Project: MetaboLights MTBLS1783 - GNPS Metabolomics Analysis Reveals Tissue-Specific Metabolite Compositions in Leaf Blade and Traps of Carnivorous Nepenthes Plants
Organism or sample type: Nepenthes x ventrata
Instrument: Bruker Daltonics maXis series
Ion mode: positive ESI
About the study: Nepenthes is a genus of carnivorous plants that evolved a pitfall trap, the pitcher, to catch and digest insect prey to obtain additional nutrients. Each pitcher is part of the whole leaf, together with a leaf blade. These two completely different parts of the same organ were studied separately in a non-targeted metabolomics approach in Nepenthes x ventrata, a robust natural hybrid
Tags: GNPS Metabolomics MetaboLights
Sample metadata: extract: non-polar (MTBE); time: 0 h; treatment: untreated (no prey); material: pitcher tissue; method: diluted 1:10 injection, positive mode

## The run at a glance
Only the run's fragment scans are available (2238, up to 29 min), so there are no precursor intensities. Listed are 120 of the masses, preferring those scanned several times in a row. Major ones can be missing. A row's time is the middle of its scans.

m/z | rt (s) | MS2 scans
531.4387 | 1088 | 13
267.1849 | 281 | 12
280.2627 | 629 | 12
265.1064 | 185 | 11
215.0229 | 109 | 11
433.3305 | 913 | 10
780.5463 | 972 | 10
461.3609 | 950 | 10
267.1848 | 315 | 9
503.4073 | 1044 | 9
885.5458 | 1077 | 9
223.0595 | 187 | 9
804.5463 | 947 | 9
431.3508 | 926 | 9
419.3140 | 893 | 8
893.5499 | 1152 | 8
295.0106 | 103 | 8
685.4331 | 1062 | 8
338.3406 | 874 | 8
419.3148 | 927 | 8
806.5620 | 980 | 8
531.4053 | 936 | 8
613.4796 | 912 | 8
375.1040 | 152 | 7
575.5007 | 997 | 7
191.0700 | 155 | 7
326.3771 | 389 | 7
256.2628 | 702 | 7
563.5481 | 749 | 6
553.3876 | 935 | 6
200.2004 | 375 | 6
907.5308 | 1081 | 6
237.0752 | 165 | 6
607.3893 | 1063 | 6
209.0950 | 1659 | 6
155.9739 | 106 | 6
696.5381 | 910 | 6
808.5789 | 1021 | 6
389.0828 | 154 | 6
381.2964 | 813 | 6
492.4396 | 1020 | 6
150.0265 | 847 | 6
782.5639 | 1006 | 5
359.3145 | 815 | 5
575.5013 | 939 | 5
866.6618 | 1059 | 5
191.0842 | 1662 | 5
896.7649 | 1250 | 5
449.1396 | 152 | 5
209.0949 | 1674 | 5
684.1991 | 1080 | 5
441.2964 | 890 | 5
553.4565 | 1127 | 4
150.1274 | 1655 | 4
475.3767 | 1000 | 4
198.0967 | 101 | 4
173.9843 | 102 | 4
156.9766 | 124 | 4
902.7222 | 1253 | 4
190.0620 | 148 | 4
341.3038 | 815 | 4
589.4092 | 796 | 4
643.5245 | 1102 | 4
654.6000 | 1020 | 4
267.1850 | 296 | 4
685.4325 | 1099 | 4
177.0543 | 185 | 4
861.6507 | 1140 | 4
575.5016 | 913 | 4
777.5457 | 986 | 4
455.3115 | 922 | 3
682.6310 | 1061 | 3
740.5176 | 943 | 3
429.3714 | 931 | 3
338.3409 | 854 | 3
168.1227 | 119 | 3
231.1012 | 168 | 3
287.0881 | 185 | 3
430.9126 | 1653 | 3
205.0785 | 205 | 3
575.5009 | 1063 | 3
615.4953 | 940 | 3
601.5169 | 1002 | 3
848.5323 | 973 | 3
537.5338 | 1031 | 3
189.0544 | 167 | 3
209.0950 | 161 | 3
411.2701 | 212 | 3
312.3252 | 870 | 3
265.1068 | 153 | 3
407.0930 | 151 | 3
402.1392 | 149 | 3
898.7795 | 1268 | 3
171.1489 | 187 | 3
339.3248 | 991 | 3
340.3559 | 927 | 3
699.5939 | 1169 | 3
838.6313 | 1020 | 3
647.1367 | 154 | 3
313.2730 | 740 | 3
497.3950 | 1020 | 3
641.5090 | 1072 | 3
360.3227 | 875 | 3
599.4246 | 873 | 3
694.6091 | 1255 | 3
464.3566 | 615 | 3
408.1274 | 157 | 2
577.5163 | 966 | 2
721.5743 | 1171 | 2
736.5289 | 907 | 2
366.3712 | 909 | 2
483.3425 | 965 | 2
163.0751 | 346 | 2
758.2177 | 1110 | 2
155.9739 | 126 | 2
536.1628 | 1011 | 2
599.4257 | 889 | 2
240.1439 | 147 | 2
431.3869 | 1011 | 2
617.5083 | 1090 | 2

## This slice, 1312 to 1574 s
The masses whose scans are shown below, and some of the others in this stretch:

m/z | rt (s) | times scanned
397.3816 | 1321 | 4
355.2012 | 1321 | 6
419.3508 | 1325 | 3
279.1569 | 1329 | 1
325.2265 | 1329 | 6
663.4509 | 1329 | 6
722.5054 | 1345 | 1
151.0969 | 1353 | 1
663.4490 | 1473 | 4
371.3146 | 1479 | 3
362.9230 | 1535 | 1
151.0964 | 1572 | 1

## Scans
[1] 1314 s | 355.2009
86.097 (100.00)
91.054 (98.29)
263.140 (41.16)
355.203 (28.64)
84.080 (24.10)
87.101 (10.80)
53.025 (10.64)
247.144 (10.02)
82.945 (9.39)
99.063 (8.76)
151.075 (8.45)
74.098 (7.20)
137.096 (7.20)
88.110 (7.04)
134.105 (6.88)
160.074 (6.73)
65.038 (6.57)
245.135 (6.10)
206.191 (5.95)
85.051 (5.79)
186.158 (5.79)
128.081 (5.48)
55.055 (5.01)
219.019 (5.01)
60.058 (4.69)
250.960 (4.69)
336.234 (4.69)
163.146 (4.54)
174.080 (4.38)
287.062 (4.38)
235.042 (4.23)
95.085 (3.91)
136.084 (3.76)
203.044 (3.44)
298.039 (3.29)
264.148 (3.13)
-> Ranked ion formulas (unconfirmed): C21H27N2O3+ 0.67. If right, neutral C21H26N2O3, [M+H]+. If C21H27N2O3+: fragment formulas: 263.140 C14H19N2O3+, 247.144 C14H19N2O2+, 160.074 C10H10NO+, 151.075 C9H11O2+, 137.096 C9H13O+, 91.054 C7H7+, 86.097 C5H12N+, 84.080 C5H10N+, 65.038 C5H5+, 55.055 C4H7+. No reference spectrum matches.

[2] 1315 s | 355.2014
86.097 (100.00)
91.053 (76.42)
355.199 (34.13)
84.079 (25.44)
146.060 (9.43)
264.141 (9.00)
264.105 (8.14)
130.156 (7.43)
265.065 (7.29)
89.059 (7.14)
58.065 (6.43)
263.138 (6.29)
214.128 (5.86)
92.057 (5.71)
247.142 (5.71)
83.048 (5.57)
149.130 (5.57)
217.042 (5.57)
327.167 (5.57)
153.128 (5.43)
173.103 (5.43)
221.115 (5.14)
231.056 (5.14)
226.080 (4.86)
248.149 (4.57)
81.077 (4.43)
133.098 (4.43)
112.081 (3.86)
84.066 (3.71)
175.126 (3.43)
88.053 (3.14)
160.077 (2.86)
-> Small ions: 153.128 C10H17O+, 89.059 C4H9O2+, 86.097 C5H12N+, 58.065 C3H8N+. No confident formula. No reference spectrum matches.

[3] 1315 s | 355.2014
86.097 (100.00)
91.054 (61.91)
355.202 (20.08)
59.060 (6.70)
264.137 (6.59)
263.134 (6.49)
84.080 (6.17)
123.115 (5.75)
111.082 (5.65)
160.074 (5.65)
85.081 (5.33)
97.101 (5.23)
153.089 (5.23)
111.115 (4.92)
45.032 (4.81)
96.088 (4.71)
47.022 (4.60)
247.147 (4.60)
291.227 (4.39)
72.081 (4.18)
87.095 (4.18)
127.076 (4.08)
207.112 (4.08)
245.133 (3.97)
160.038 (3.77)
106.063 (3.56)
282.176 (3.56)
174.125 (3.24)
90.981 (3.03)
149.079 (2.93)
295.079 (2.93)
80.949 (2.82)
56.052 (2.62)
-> Small ions: 97.101 C7H13+, 91.054 C7H7+, 86.097 C5H12N+, 84.080 C5H10N+, 59.060 C2H7N2+. No confident formula. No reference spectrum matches.

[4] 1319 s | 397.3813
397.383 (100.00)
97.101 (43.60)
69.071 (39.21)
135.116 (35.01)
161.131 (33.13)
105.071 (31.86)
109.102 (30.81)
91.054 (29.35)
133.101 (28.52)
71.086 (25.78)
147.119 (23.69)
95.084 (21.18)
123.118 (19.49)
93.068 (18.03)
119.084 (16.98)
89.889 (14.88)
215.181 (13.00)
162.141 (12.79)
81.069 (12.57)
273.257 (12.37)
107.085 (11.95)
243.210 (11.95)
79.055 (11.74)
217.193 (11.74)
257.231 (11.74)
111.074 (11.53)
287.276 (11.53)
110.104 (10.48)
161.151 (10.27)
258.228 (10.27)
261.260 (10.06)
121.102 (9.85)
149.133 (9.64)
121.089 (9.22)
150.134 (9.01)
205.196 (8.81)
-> Ion formula probably C29H49+.
Ranked candidates for C29H48 [M+H]+:
- CC1CCC2(C)C(=CCC3C2CCC2(C)C(C(C)C=CC(C)C(C)C)CCC32)C1: 0.14
- CC(C)C(C)C=CCC(C)C1CCC2C3CC=C4CCCCC4(C)C3CCC12C: 0.12
- C=CC(CCCC(C)C)C1CCC2C3CC=C4CC(C)CCC4(C)C3CCC12C: 0.10
- C=CC(C)CCCC(C)C1CCC2C3CC=C4CC(C)CCC4(C)C3CCC12C: 0.07
- none of these: 0.57
Peak assignments:
- m/z 397.383 precursor
- m/z 273.257 C20H33+
- m/z 243.210 C18H27+
- m/z 217.193 C16H25+
- m/z 215.181 C16H23+
- m/z 205.196 C15H25+
- m/z 161.131 C12H17+
- m/z 149.133 C11H17+
- m/z 135.116 C10H15+
- m/z 133.101 C10H13+
- m/z 123.118 C9H15+
- m/z 121.102 C9H13+
- m/z 109.102 C8H13+
- m/z 107.085 C8H11+
- m/z 105.071 C8H9+
- m/z 97.101 C7H13+
- m/z 95.084 C7H11+
- m/z 91.054 C7H7+
- m/z 81.069 C6H9+
- m/z 79.055 C6H7+
- m/z 71.086 C5H11+

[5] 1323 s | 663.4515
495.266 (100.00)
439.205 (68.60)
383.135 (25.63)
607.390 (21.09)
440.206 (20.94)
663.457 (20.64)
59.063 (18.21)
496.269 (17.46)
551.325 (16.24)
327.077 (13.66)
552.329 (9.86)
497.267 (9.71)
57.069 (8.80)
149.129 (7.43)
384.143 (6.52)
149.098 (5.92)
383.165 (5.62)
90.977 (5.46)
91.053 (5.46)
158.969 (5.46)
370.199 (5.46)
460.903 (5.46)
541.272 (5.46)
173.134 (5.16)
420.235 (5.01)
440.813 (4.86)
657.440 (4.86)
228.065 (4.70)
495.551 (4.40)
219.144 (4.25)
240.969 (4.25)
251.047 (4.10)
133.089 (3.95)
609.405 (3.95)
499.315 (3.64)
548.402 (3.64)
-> C42H64O4P+; most likely C42H63O4P as [M+H]+. No structure assigned. Likely class: Organic phosphoric acids and derivatives.
Ranked candidates for C42H63O4P [M+H]+:
- Tris(2,4-di-tert-butylphenyl)phosphate, CC(C)(C)c1ccc(OP(=O)(Oc2ccc(C(C)(C)C)cc2C(C)(C)C)Oc2ccc(C(C)(C)C)cc2C(C)(C)C)c(C(C)(C)C)c1: 0.34
- tris(2,6-ditert-butylphenyl) phosphate, CC(C)(C)c1cccc(C(C)(C)C)c1OP(=O)(Oc1c(C(C)(C)C)cccc1C(C)(C)C)Oc1c(C(C)(C)C)cccc1C(C)(C)C: 0.13
- tris(2,5-ditert-butylphenyl) phosphate, CC(C)(C)c1ccc(C(C)(C)C)c(OP(=O)(Oc2cc(C(C)(C)C)ccc2C(C)(C)C)Oc2cc(C(C)(C)C)ccc2C(C)(C)C)c1: 0.05
- tris(2,3-ditert-butylphenyl) phosphate, CC(C)(C)c1cccc(OP(=O)(Oc2cccc(C(C)(C)C)c2C(C)(C)C)Oc2cccc(C(C)(C)C)c2C(C)(C)C)c1C(C)(C)C: 0.04
- none of these: 0.44
Peak assignments:
- m/z 663.457 precursor
- m/z 607.390 C38H56O4P+ (C4H8 lost)
- m/z 551.325 C34H48O4P+
- m/z 495.266 C30H40O4P+
- m/z 439.205 C26H32O4P+
- m/z 57.069 C4H9+

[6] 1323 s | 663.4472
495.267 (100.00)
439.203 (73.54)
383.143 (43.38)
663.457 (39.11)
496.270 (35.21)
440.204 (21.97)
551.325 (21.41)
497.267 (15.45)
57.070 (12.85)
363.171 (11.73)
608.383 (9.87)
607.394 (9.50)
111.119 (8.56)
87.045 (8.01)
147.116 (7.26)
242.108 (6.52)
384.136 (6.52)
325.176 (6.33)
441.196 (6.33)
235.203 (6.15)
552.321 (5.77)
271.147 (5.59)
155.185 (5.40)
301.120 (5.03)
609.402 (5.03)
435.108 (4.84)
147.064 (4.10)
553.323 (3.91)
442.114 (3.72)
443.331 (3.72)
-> Small ions: 147.116 C11H15+, 87.045 C4H7O2+, 57.070 C4H9+. No confident formula. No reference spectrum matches.

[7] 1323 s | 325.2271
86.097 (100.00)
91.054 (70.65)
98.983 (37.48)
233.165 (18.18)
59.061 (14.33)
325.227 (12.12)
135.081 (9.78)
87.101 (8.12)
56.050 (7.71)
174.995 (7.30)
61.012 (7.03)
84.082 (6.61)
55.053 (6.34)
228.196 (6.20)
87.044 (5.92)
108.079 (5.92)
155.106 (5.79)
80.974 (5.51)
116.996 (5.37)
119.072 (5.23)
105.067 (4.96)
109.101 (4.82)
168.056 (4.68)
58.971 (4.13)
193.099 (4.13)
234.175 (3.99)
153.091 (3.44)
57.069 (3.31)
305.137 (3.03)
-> Likely Denatonium, CC[N+](CC)(CC(=O)Nc1c(C)cccc1C)Cc1ccccc1 (C21H29N2O, [M]+). Likely class: Carboxylic acids and derivatives.
Ranked candidates for C21H29N2O [M]+:
- Denatonium, CC[N+](CC)(CC(=O)Nc1c(C)cccc1C)Cc1ccccc1: 0.86
- none of these: 0.14
Peak assignments:
- m/z 325.227 precursor
- m/z 233.165 C14H21N2O+ (C7H8 lost)
- m/z 193.099 C15H13+
- m/z 135.081 C9H11O+
- m/z 109.101 C8H13+
- m/z 108.079 C7H10N+
- m/z 91.054 C7H7+ benzyl/tropylium
- m/z 86.097 C5H12N+
- m/z 59.061 C2H7N2+
- m/z 56.050 C3H6N+
- m/z 55.053 C4H7+

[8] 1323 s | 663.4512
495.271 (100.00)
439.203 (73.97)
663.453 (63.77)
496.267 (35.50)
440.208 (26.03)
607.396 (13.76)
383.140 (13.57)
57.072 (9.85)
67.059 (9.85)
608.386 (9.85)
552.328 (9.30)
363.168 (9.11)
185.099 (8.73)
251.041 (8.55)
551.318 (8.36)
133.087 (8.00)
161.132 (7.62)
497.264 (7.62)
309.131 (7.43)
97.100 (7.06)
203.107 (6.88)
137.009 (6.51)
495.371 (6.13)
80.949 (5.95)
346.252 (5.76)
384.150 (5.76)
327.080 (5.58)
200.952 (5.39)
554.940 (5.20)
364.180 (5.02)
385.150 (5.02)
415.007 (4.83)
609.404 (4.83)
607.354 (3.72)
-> Composition C42H64O4P+; not identified further. This scan alone may not settle the call.

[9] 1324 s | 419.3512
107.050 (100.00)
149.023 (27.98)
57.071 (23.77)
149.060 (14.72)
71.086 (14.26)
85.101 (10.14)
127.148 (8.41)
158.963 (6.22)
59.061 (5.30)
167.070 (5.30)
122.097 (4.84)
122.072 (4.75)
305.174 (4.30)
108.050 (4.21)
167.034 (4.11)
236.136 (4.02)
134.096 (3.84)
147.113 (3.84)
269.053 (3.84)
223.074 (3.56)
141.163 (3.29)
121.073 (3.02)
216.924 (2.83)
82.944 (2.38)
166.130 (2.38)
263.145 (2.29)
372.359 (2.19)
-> C27H47O3+; most likely C27H46O3 as [M+H]+. No structure assigned. Likely class: Fatty Acyls.
Ranked candidates for C27H46O3 [M+H]+:
- octadecyl 3-(4-hydroxyphenyl)propanoate, CCCCCCCCCCCCCCCCCCOC(=O)CCc1ccc(O)cc1: 0.29
- none of these: 0.71
Peak assignments:
- m/z 167.070 C9H11O3+
- m/z 149.060 C9H9O2+
- m/z 127.148 C9H19+
- m/z 107.050 C7H7O+
- m/z 85.101 C6H13+
- m/z 71.086 C5H11+
- m/z 57.071 C4H9+

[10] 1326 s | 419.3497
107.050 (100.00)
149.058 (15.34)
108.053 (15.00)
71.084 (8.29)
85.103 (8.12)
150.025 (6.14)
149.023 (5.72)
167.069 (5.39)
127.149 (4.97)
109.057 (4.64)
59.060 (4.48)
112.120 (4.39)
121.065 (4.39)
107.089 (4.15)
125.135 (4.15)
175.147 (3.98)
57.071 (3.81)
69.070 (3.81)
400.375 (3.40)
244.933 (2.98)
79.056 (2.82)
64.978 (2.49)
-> C27H47O3+; most likely C27H46O3 as [M+H]+. No structure assigned. This scan alone may not settle the call.
Ranked candidates for C27H46O3 [M+H]+:
- octadecyl 3-(4-hydroxyphenyl)propanoate, CCCCCCCCCCCCCCCCCCOC(=O)CCc1ccc(O)cc1: 0.30
- 3-(4-octadecoxyphenyl)propanoic acid, CCCCCCCCCCCCCCCCCCOc1ccc(CCC(=O)O)cc1: 0.03
- none of these: 0.67
Peak assignments:
- m/z 167.069 C9H11O3+
- m/z 127.149 C9H19+
- m/z 121.065 C8H9O+
- m/z 107.050 C7H7O+
- m/z 71.084 C5H11+

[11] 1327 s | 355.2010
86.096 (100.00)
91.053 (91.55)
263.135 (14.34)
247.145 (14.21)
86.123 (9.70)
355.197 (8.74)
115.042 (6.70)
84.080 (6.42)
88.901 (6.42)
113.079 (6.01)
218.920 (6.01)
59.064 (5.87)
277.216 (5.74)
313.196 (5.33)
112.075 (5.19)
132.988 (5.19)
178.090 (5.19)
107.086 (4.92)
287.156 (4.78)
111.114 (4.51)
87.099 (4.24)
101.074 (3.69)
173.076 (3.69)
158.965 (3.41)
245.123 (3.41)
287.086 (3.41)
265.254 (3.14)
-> Ion formula probably C21H27N2O3+. This scan alone may not settle the call.
Peak assignments:
- m/z 355.197 precursor
- m/z 247.145 C14H19N2O2+
- m/z 112.075 C6H10NO+
- m/z 107.086 C8H11+
- m/z 91.053 C7H7+
- m/z 86.096 C5H12N+
- m/z 84.080 C5H10N+

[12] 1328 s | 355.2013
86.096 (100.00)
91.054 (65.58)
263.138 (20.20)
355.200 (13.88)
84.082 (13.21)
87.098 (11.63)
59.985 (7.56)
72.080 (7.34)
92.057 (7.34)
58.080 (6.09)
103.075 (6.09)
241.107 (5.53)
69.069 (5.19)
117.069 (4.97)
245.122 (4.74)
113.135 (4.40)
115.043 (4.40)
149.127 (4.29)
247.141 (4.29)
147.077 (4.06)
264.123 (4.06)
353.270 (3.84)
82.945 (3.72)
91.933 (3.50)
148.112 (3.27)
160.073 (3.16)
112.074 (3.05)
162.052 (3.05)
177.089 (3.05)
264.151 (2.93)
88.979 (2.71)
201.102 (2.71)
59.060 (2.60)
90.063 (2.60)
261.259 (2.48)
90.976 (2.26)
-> Ion formula probably C21H27N2O3+. This scan alone may not settle the call.
Peak assignments:
- m/z 355.200 precursor
- m/z 263.138 C14H19N2O3+ (C7H8 lost)
- m/z 149.127 C6H17N2O2+
- m/z 147.077 C5H11N2O3+
- m/z 117.069 C9H9+
- m/z 103.075 C5H11O2+
- m/z 91.054 C7H7+
- m/z 86.096 C5H12N+
- m/z 84.082 C5H10N+
- m/z 72.080 C4H10N+
- m/z 69.069 C5H9+

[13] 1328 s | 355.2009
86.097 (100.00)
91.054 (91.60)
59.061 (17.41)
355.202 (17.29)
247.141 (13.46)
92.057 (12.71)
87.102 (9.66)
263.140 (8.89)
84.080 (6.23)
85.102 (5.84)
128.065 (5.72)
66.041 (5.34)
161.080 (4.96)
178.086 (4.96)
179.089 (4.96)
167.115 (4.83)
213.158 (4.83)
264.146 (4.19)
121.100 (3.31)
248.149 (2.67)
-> Ion formula probably C21H27N2O3+. This scan alone may not settle the call.
Peak assignments:
- m/z 355.202 precursor
- m/z 263.140 C14H19N2O3+ (C7H8 lost)
- m/z 178.086 C10H12NO2+
- m/z 91.054 C7H7+
- m/z 86.097 C5H12N+
- m/z 85.102 C6H13+
- m/z 84.080 C5H10N+
- m/z 59.061 C2H7N2+

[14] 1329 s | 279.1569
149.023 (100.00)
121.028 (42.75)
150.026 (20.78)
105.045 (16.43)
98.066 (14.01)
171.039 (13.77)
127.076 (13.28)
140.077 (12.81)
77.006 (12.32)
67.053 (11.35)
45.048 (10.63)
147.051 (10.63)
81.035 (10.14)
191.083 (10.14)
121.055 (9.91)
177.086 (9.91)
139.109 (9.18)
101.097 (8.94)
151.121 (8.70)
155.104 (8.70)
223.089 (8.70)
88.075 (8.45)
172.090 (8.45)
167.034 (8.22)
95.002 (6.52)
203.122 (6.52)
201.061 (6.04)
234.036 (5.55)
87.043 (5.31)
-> C16H23O4+; most likely C16H22O4 as [M+H]+. No structure assigned. Likely class: Benzene and substituted derivatives.
Ranked candidates for C16H22O4 [M+H]+:
- Diisobutyl phthalate, CC(C)COC(=O)c1ccccc1C(=O)OCC(C)C: 0.07
- Octyl hydrogen phthalate, CCCCCCCCOC(=O)c1ccccc1C(=O)O: 0.05
- Dibutyl phthalate, CCCCOC(=O)c1ccccc1C(=O)OCCCC: 0.04
- none of these: 0.84
Peak assignments:
- m/z 167.034 C8H7O4+
- m/z 149.023 C8H5O3+
- m/z 127.076 C7H11O2+
- m/z 121.028 C7H5O2+
- m/z 101.097 C6H13O+
- m/z 87.043 C4H7O2+
- m/z 81.035 C5H5O+

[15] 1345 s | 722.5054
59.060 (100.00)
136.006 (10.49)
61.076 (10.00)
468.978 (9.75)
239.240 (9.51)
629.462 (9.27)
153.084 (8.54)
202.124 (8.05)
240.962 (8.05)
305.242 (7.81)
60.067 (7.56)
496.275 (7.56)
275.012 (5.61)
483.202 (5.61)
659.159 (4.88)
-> Small ions: 61.076 C2H9N2+, 59.060 C2H7N2+. No confident formula. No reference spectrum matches.

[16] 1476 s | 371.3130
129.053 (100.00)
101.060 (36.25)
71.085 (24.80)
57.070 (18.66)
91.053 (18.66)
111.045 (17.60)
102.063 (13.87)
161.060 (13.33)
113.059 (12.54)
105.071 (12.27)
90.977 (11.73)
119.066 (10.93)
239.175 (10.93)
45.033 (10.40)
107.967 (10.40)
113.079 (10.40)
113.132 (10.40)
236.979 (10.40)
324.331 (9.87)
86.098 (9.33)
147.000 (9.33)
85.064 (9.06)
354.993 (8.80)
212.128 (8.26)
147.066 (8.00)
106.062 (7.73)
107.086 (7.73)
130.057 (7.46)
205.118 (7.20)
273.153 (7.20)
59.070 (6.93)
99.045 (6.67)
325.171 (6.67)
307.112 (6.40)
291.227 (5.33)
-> Ion formula probably C22H43O4+.
Peak assignments:
- m/z 147.066 C6H11O4+
- m/z 129.053 C6H9O3+
- m/z 113.132 C8H17+
- m/z 113.059 C6H9O2+
- m/z 107.086 C8H11+
- m/z 105.071 C8H9+
- m/z 101.060 C5H9O2+
- m/z 85.064 C5H9O+
- m/z 71.085 C5H11+
- m/z 57.070 C4H9+
- m/z 45.033 C2H5O+

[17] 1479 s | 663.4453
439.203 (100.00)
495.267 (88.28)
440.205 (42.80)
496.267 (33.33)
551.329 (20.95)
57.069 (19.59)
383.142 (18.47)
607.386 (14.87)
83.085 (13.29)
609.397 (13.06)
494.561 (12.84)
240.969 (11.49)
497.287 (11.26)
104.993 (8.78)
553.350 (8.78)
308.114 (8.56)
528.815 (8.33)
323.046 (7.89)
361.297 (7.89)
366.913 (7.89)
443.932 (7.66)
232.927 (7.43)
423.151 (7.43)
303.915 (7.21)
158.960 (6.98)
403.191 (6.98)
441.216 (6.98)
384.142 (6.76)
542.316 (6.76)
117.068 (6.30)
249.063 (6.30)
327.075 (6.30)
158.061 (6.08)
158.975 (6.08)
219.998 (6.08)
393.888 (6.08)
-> Mass differences fit C4H8 to 607.386. Small ions: 83.085 C6H11+, 57.069 C4H9+. No confident formula. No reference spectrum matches.

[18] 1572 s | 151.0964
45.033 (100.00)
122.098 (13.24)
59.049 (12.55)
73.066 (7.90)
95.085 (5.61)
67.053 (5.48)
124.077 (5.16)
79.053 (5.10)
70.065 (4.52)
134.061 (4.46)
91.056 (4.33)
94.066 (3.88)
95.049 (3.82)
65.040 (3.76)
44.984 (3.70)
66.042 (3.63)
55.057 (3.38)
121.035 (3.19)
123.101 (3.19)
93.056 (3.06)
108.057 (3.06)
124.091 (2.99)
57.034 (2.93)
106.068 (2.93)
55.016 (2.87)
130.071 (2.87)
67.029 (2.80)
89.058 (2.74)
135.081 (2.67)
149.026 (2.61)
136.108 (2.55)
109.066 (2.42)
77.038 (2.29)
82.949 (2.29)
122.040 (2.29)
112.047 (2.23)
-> C6H15O4+; most likely C6H14O4 as [M+H]+. No structure assigned.
Peak assignments:
- m/z 79.053 C6H7+
- m/z 73.066 C4H9O+ (C2H6O3 lost)
- m/z 67.053 C5H7+
- m/z 59.049 C3H7O+ (C3H8O3 lost)
- m/z 45.033 C2H5O+

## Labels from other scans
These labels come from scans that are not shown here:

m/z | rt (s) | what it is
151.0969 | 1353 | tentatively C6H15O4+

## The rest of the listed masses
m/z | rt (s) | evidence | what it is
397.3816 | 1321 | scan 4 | tentatively C29H49+
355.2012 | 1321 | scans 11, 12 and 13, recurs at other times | tentatively C21H27N2O3+ (perhaps background, or a peak's tail)
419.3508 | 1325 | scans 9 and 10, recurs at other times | probably C27H46O3 [M+H]+ (perhaps background, or a peak's tail)
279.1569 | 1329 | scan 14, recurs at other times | probably C16H22O4 [M+H]+ (perhaps background, or a peak's tail)
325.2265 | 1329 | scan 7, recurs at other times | likely Denatonium, C21H29N2O [M]+, usually a lab contaminant (perhaps background, or a peak's tail)
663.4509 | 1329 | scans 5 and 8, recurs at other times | probably C42H63O4P [M+H]+ (perhaps background, or a peak's tail)
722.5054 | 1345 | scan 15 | unknown
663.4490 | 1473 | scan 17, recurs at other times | unknown (perhaps background, or a peak's tail)
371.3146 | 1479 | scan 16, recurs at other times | tentatively C22H43O4+ (perhaps background, or a peak's tail)
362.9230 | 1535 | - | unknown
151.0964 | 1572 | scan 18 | probably C6H14O4 [M+H]+